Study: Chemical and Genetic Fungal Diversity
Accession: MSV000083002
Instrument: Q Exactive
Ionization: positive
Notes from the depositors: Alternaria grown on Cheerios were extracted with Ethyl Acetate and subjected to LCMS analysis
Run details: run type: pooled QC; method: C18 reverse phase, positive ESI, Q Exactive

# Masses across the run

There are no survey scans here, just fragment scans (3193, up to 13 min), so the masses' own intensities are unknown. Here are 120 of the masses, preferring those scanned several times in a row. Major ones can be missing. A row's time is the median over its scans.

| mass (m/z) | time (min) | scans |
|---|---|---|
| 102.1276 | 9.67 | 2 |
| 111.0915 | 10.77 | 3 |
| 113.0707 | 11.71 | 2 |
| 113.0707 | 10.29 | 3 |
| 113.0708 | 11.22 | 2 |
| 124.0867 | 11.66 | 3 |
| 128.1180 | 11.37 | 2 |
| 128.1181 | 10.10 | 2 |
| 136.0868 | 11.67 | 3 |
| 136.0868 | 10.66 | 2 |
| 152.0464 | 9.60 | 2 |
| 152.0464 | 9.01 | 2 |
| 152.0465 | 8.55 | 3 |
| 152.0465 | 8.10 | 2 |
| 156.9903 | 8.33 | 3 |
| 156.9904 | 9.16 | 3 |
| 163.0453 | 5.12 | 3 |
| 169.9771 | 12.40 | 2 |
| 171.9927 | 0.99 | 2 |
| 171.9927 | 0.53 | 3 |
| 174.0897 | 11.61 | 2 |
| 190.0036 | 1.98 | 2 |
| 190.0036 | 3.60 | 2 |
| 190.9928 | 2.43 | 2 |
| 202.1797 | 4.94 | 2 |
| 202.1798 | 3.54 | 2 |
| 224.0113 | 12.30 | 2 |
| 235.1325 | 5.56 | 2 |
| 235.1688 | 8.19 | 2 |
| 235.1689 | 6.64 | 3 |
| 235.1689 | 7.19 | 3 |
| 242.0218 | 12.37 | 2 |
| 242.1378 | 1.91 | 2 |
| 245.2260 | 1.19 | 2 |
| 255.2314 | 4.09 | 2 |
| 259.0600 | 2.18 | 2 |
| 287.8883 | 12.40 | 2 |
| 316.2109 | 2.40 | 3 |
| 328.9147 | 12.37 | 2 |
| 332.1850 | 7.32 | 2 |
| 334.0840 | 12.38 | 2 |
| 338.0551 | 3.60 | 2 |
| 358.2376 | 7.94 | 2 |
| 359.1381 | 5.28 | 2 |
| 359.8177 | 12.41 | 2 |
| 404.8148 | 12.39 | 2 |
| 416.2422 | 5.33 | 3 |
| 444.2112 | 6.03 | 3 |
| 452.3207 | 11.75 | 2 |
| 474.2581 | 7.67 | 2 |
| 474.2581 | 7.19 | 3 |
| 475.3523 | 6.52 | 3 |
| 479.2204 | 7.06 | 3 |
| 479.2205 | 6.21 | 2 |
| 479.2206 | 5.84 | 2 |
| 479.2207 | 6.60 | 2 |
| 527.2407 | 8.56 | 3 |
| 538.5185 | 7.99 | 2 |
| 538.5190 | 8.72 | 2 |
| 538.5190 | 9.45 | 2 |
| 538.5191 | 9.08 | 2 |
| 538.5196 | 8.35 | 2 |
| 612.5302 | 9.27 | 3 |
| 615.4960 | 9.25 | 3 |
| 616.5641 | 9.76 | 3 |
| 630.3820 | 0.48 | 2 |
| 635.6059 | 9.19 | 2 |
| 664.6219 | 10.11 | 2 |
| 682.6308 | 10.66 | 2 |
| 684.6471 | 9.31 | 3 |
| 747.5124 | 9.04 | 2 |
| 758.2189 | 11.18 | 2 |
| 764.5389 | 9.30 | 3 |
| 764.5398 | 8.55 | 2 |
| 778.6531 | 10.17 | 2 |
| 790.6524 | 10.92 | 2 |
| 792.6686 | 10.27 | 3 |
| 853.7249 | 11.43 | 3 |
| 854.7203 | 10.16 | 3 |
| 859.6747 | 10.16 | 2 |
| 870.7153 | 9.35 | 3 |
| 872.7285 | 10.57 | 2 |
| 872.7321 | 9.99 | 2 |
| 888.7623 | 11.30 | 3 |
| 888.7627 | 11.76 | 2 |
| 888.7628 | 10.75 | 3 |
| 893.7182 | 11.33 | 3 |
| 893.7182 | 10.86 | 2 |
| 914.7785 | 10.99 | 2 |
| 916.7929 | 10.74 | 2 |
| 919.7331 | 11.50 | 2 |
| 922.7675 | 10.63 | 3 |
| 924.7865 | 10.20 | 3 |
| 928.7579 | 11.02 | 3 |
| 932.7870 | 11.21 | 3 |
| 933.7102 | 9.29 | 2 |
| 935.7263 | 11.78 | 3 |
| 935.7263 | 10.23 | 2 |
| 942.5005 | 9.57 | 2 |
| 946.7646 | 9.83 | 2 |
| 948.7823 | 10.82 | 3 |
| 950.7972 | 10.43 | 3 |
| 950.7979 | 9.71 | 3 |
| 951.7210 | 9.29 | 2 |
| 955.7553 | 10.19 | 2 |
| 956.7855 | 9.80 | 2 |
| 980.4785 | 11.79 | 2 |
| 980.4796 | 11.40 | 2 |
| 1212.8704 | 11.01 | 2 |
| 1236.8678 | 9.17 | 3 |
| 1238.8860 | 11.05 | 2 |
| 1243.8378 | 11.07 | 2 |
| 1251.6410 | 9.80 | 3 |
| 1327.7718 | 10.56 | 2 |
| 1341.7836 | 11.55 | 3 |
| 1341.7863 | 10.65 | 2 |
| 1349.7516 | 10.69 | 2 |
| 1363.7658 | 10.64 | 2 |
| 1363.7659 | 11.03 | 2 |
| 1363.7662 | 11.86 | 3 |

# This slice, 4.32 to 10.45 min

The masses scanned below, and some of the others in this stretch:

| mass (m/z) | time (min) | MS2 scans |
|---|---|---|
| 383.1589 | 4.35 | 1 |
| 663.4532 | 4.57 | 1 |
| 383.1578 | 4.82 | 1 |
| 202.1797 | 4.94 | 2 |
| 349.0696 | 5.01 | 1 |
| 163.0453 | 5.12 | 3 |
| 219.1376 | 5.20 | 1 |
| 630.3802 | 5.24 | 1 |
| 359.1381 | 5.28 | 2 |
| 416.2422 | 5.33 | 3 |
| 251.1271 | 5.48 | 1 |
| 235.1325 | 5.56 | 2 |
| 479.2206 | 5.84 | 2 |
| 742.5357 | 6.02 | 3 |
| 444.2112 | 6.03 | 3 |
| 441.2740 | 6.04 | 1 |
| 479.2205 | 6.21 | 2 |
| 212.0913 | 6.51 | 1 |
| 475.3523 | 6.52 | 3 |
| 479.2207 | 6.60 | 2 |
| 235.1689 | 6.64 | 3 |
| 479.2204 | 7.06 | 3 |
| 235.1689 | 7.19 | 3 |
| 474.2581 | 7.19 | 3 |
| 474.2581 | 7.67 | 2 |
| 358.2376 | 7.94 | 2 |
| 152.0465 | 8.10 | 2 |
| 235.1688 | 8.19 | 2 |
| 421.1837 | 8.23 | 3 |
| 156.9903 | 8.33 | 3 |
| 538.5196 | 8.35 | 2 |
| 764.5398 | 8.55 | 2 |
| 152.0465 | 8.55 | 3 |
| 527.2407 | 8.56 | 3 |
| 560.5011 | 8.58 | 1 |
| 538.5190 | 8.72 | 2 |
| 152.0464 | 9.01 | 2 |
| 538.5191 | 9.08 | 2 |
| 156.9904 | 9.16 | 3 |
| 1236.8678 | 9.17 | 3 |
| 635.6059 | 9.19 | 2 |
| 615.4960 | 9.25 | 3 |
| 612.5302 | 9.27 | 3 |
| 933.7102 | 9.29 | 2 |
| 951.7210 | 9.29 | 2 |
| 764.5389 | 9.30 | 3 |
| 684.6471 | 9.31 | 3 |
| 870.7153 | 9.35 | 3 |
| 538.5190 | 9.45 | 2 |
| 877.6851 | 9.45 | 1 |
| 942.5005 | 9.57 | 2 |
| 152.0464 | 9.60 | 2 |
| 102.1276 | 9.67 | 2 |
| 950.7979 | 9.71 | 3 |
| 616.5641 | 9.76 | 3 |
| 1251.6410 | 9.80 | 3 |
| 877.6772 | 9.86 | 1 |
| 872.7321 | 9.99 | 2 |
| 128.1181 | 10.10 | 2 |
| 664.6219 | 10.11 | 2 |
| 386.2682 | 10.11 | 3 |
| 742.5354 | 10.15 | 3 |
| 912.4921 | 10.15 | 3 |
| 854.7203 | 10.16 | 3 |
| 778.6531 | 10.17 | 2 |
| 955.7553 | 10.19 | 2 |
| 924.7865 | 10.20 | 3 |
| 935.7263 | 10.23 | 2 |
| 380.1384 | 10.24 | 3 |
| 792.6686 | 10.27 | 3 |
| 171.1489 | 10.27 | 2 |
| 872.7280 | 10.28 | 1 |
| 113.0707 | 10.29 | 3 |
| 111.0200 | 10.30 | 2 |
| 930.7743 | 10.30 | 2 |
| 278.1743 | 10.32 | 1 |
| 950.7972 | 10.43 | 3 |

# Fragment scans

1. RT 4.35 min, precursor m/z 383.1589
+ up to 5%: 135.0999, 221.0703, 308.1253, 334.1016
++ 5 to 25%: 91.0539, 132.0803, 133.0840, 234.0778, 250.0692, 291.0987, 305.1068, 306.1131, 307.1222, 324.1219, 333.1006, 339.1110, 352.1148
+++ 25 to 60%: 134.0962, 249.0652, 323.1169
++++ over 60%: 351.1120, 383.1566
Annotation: By mass alone: 134.0962 C9H12N+, 132.0803 C9H10N+, 91.0539 C7H7+.

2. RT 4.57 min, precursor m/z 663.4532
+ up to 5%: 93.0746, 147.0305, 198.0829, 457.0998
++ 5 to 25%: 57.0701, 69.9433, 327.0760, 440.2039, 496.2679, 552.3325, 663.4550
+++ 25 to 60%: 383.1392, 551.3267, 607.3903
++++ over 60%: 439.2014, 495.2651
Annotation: Assigned ions: 495.2651 C30H40O4P+, 439.2014 C26H32O4P+. Likely Tris(2,4-di-tert-butylphenyl)phosphate, CC(C)(C)c1ccc(OP(=O)(Oc2ccc(C(C)(C)C)cc2C(C)(C)C)Oc2ccc(C(C)(C)C)cc2C(C)(C)C)c(C(C)(C)C)c1 or a close isomer (C42H63O4P, [M+H]+). Class: Organic phosphoric acids and derivatives.
Possible structures for C42H63O4P [M+H]+ (probability):
- Tris(2,4-di-tert-butylphenyl)phosphate, CC(C)(C)c1ccc(OP(=O)(Oc2ccc(C(C)(C)C)cc2C(C)(C)C)Oc2ccc(C(C)(C)C)cc2C(C)(C)C)c(C(C)(C)C)c1 (0.41)
- not listed (0.59)

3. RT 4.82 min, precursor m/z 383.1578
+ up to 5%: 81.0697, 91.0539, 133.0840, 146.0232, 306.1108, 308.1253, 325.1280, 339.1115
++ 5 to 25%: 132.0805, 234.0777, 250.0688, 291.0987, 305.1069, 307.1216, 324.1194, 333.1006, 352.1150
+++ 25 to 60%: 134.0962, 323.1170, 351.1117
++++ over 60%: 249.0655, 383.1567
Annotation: By mass alone: 134.0962 C9H12N+, 132.0805 C9H10N+, 91.0539 C7H7+, 81.0697 C6H9+.

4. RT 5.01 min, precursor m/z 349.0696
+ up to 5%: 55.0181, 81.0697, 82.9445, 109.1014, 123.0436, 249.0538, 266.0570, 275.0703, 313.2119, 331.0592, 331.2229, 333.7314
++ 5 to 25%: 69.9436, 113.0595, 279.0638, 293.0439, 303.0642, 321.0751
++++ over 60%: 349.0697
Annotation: Assigned ions: 303.0642 C19H11O4+, 293.0439 C17H9O5+, 279.0638 C17H11O4+. Ion C20H13O6+, likely [M+H]+ of C20H12O6; structure open.
Possible structures for C20H12O6 [M+H]+ (probability):
- Hortein, O=C1CCC(O)=c2c(O)c(O)c3c4ccc(=O)c5c(O)ccc(c5-4)c3c21 (0.29)
- not listed (0.71)

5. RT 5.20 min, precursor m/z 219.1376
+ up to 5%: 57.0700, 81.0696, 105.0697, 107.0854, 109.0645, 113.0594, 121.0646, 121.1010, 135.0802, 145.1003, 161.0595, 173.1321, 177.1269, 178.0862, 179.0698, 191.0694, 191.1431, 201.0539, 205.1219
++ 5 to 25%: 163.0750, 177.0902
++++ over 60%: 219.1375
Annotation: Peaks explained: 177.0902 C11H13O2+, 163.0750 C10H11O2+, 113.0594 C6H9O2+. The ion is C14H19O2+.

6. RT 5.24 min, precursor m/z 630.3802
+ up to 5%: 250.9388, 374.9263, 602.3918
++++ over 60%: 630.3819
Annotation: The ion is C31H53N5NaO7+. Another ion of the same compound would help confirm this.

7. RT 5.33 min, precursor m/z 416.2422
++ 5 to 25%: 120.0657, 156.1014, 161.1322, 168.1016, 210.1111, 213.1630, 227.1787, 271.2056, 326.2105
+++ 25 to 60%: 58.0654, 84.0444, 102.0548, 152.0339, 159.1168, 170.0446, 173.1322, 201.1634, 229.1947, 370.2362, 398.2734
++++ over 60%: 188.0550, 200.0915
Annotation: Fragments: 200.0915 C9H14NO4+, 188.0550 C7H10NO5+, 152.0339 C7H6NO3+. Ion C24H34NO5+, likely [M+H]+ of C24H33NO5; structure open.

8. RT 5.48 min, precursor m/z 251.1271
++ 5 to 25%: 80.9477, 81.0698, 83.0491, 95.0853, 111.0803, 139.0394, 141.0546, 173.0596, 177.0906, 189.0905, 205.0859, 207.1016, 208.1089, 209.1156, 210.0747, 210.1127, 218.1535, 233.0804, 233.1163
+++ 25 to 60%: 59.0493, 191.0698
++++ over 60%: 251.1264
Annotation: Ion C14H19O4+, likely [M+H]+ of C14H18O4; structure open.

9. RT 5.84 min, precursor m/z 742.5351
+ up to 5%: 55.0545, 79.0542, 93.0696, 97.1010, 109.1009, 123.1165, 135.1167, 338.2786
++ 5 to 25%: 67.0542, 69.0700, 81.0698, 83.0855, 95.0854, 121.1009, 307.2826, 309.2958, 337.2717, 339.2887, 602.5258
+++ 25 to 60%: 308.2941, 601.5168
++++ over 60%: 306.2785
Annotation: Tentatively LNAPE 18:1/N-18:2, CCCCCC=CCC=CCCCCCCCC(=O)NCCOP(=O)(O)OCC(O)COC(=O)CCCCCCCC=CCCCCCCCC or a related isomer (C41H76NO8P, [M+H]+).

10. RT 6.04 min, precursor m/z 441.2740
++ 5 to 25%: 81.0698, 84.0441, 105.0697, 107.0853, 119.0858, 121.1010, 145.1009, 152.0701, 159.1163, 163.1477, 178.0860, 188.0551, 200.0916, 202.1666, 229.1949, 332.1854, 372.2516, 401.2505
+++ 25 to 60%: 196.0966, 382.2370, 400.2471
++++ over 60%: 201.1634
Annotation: Best ion formula, uncertain: C26H37N2O4+. Another ion of the same compound would help confirm this.

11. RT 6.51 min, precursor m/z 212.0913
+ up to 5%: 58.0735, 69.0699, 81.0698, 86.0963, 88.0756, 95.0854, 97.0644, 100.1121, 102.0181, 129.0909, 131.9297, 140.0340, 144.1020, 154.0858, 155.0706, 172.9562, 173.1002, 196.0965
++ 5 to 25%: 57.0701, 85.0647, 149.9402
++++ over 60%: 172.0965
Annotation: Fragment formulas: 88.0756 C4H10NO+, 85.0647 C5H9O+, 57.0701 C4H9+. Best ion formula, uncertain: C10H14NO4+.

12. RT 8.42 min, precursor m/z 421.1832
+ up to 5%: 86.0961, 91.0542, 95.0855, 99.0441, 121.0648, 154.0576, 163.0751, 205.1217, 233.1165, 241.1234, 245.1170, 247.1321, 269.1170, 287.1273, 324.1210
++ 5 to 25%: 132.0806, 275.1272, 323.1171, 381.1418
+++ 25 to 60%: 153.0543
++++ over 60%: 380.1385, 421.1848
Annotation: Fragments: 275.1272 C16H19O4+, 163.0751 C10H11O2+, 153.0543 C8H9O3+. Ion C22H29O8+, likely [M+H]+ of C22H28O8; structure open.

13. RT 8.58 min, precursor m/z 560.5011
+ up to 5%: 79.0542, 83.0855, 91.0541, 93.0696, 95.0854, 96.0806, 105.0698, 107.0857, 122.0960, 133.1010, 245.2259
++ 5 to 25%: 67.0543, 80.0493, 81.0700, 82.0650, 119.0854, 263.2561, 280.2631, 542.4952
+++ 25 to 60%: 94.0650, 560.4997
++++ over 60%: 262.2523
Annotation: Ion C34H67NNaO3+, likely [M+Na]+ of C34H67NO3; structure open. Class: Fatty Acyls. Another ion of the same compound would help confirm this.

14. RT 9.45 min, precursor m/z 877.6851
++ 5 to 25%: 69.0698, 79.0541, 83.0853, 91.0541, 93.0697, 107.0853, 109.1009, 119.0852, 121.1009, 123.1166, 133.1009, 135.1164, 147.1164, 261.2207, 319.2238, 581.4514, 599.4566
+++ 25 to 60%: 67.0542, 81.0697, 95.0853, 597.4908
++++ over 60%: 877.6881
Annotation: By mass alone: 109.1009 C8H13+, 95.0853 C7H11+, 93.0697 C7H9+, 81.0697 C6H9+, 67.0542 C5H7+.

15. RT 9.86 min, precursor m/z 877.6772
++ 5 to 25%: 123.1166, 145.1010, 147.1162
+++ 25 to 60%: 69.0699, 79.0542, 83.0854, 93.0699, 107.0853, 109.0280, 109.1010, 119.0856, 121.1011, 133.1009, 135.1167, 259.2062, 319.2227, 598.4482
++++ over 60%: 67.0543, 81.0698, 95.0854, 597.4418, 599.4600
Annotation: By mass alone: 109.1010 C8H13+, 95.0854 C7H11+, 93.0699 C7H9+, 81.0698 C6H9+, 67.0543 C5H7+.

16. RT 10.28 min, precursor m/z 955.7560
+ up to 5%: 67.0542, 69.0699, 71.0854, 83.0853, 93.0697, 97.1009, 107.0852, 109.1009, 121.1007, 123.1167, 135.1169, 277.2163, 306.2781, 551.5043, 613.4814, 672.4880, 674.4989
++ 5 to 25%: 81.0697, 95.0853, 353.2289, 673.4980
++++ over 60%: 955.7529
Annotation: Best ion formula, uncertain: C57H104NaO9+.

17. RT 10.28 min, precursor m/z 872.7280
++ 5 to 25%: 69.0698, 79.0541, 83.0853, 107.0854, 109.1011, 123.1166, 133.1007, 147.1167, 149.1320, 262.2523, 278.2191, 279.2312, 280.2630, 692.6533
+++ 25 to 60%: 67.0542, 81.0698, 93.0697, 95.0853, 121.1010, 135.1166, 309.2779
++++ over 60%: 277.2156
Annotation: Best ion formula, uncertain: C54H98NO7+. Another ion of the same compound would help confirm this.

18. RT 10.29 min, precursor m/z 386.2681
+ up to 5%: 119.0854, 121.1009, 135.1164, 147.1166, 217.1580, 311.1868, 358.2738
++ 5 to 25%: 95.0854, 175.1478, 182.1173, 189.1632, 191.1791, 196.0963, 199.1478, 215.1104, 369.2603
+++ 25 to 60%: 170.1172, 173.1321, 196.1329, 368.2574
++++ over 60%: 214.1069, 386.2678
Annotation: Ion C24H36NO3+, likely [M+H]+ of C24H35NO3; structure open.

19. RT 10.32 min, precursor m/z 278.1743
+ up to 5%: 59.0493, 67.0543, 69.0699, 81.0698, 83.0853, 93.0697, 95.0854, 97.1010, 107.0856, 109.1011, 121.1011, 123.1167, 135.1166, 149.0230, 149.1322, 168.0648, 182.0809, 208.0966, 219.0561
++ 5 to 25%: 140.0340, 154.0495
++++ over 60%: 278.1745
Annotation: Assigned product ions: 208.0966 C11H14NO3+, 154.0495 C7H8NO3+, 140.0340 C6H6NO3+. Ion C16H24NO3+, likely [M+H]+ of C16H23NO3; structure open.
Possible structures for C16H23NO3 [M+H]+ (probability):
- Cordypyridone B, C=CC1(C)CC(C)CC(C)C1c1c(O)ccn(O)c1=O (0.33)
- CC1CC(C)C2c3c(ccn(O)c3=O)OC(C)C2(C)C1 (0.16)
- C=CCC1CC(C)CC(C)C1c1c(O)ccn(O)c1=O (0.12)
- Hypocrellutin A, CC1CC(C)C2c3c(ccn(O)c3=O)OC(C)(C1)C2C (0.10)
- not listed (0.29)

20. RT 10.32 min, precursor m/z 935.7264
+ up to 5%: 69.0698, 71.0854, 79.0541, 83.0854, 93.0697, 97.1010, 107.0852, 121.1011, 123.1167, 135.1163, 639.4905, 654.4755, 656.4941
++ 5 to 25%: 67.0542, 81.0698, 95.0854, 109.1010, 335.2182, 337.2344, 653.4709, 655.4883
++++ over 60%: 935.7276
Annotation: Ion C57H100NaO8+, likely [M+Na]+ of C57H100O8; structure open. This scan alone may not settle the call.

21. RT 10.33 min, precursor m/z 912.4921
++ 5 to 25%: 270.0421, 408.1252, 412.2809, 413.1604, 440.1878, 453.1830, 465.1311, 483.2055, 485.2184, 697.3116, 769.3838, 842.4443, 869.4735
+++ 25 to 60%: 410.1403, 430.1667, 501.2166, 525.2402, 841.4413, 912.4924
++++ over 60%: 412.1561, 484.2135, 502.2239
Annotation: Unknown.

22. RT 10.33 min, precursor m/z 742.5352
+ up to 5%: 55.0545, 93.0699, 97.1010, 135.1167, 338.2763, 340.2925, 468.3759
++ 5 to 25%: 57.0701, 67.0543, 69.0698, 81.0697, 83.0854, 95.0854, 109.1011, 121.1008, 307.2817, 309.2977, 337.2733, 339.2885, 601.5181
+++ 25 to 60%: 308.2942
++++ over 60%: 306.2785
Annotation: Peaks explained: 308.2942 C20H38NO+, 306.2785 C20H36NO+. Tentatively LNAPE 18:1/N-18:2, CCCCCC=CCC=CCCCCCCCC(=O)NCCOP(=O)(O)OCC(O)COC(=O)CCCCCCCC=CCCCCCCCC or a related isomer (C41H76NO8P, [M+H]+). Class: Glycerophospholipids.

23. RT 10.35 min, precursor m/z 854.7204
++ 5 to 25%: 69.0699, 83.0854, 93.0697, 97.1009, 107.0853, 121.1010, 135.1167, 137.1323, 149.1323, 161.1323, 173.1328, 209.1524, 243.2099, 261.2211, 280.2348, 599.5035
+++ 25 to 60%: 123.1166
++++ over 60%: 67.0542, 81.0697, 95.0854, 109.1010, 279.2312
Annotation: Ion C54H96NO6+, likely [M+NH4]+ of C54H92O6; structure open. This scan alone may not settle the call.

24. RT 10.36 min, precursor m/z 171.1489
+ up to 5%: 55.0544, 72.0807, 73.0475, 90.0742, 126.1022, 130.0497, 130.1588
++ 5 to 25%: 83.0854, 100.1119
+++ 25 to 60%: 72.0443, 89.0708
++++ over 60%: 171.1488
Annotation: [M+H]+ of C9H18N2O; best candidate, uncertain: 3-Cyclohexyl-1,1-dimethylurea, CN(C)C(=O)NC1CCCCC1.
Possible structures for C9H18N2O [M+H]+ (probability):
- 3-Cyclohexyl-1,1-dimethylurea, CN(C)C(=O)NC1CCCCC1 (0.52)
- not listed (0.48)

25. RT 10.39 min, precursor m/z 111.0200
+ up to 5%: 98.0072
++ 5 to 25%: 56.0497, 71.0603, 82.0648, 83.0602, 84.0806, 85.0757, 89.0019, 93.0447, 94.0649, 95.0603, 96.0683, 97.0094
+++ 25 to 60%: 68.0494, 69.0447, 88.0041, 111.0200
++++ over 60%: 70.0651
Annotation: Unassigned.

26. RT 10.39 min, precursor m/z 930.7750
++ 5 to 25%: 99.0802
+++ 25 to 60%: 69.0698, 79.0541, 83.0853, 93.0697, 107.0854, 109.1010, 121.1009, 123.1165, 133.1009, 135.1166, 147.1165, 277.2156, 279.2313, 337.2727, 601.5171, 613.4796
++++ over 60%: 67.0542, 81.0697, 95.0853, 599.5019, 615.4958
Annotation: Best ion formula, uncertain: C57H104NO8+.

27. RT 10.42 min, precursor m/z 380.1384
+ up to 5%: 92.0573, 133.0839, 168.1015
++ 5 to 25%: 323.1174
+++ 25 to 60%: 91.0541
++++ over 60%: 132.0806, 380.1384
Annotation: Assigned ions: 323.1174 C22H15N2O+, 132.0806 C9H10N+, 91.0541 C7H7+. Likely Benzomalvin B, CN1C(=O)c2ccccc2-n2c(nc3ccccc3c2=O)C1=Cc1ccccc1 (C24H17N3O2, [M+H]+). Class: Pyrimidodiazepines.
Possible structures for C24H17N3O2 [M+H]+ (probability):
- Benzomalvin B, CN1C(=O)c2ccccc2-n2c(nc3ccccc3c2=O)C1=Cc1ccccc1 (0.73)
- not listed (0.27)

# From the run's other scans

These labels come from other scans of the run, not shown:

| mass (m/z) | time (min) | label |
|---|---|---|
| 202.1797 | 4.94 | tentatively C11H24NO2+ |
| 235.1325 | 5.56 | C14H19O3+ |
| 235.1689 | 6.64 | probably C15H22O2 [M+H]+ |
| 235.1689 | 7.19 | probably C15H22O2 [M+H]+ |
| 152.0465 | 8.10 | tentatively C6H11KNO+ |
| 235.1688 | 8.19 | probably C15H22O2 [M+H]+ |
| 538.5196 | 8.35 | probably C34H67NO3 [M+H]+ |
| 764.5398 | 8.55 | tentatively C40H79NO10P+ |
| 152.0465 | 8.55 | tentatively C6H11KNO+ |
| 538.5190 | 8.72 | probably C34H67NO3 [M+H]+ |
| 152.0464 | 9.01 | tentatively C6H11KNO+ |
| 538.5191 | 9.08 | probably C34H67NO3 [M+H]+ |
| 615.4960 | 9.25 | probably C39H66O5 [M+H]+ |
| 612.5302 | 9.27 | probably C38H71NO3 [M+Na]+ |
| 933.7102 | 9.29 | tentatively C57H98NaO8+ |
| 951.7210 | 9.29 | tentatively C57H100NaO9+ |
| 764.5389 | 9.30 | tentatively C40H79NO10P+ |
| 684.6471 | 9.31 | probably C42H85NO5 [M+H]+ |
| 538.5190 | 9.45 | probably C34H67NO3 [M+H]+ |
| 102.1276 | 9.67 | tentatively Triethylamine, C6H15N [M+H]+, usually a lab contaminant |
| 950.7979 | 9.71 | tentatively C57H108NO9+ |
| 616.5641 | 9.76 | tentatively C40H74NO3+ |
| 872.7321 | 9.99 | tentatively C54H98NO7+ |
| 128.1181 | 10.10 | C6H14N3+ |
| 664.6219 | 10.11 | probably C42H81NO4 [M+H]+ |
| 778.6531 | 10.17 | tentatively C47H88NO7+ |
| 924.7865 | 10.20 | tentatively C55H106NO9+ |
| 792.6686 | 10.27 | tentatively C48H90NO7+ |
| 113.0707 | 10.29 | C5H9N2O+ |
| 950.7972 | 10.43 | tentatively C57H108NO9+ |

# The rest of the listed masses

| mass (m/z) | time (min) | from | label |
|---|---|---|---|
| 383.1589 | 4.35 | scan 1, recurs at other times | unknown (perhaps background, or a peak's tail) |
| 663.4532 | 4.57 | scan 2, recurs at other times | likely Tris(2,4-di-tert-butylphenyl)phosphate or an isomer, C42H63O4P [M+H]+, usually a lab contaminant (perhaps background, or a peak's tail) |
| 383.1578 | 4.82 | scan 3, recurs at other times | unknown (perhaps background, or a peak's tail) |
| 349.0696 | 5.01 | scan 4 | probably C20H12O6 [M+H]+ |
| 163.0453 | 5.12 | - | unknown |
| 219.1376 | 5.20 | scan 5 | C14H19O2+ |
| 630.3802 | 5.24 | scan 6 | probably C31H53N5NaO7+ |
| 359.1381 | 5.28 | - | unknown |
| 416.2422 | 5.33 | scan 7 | probably C24H33NO5 [M+H]+ |
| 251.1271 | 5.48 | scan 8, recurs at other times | probably C14H18O4 [M+H]+ (perhaps background, or a peak's tail) |
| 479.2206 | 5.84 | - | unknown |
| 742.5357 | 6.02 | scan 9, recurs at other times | tentatively LNAPE 18:1/N-18:2 or an isomer, C41H76NO8P [M+H]+ (perhaps background, or a peak's tail) |
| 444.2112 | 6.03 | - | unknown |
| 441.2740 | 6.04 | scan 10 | tentatively C26H37N2O4+ |
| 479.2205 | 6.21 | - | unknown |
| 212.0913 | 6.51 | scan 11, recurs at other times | tentatively C10H14NO4+ (perhaps background, or a peak's tail) |
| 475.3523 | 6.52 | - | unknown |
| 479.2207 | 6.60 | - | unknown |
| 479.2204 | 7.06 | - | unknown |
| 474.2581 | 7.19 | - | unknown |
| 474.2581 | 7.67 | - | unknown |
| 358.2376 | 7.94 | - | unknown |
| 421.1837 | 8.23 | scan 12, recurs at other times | probably C22H28O8 [M+H]+ (perhaps background, or a peak's tail) |
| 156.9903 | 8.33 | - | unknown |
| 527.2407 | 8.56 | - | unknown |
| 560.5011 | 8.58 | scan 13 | probably C34H67NO3 [M+Na]+ |
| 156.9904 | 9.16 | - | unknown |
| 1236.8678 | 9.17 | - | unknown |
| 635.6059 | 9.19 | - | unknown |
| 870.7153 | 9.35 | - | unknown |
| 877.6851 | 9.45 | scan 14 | unknown |
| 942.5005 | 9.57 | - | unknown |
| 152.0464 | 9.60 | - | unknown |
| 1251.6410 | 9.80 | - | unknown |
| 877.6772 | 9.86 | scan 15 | unknown |
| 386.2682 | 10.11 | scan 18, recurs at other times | probably C24H35NO3 [M+H]+ (perhaps background, or a peak's tail) |
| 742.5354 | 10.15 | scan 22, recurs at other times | tentatively LNAPE 18:1/N-18:2 or an isomer, C41H76NO8P [M+H]+ (perhaps background, or a peak's tail) |
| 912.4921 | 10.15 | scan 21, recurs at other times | unknown (perhaps background, or a peak's tail) |
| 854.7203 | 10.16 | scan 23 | probably C54H92O6 [M+NH4]+ |
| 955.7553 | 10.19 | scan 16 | tentatively C57H104NaO9+ |
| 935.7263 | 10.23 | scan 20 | probably C57H100O8 [M+Na]+ |
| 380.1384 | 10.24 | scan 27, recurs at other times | likely Benzomalvin B, C24H17N3O2 [M+H]+ (perhaps background, or a peak's tail) |
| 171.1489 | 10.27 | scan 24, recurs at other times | tentatively 3-Cyclohexyl-1,1-dimethylurea, C9H18N2O [M+H]+ (perhaps background, or a peak's tail) |
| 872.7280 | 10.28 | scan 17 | tentatively C54H98NO7+ |
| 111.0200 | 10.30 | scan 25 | unknown |
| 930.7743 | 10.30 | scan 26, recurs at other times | tentatively C57H104NO8+ (perhaps background, or a peak's tail) |
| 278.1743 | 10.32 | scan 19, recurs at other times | probably C16H23NO3 [M+H]+ (perhaps background, or a peak's tail) |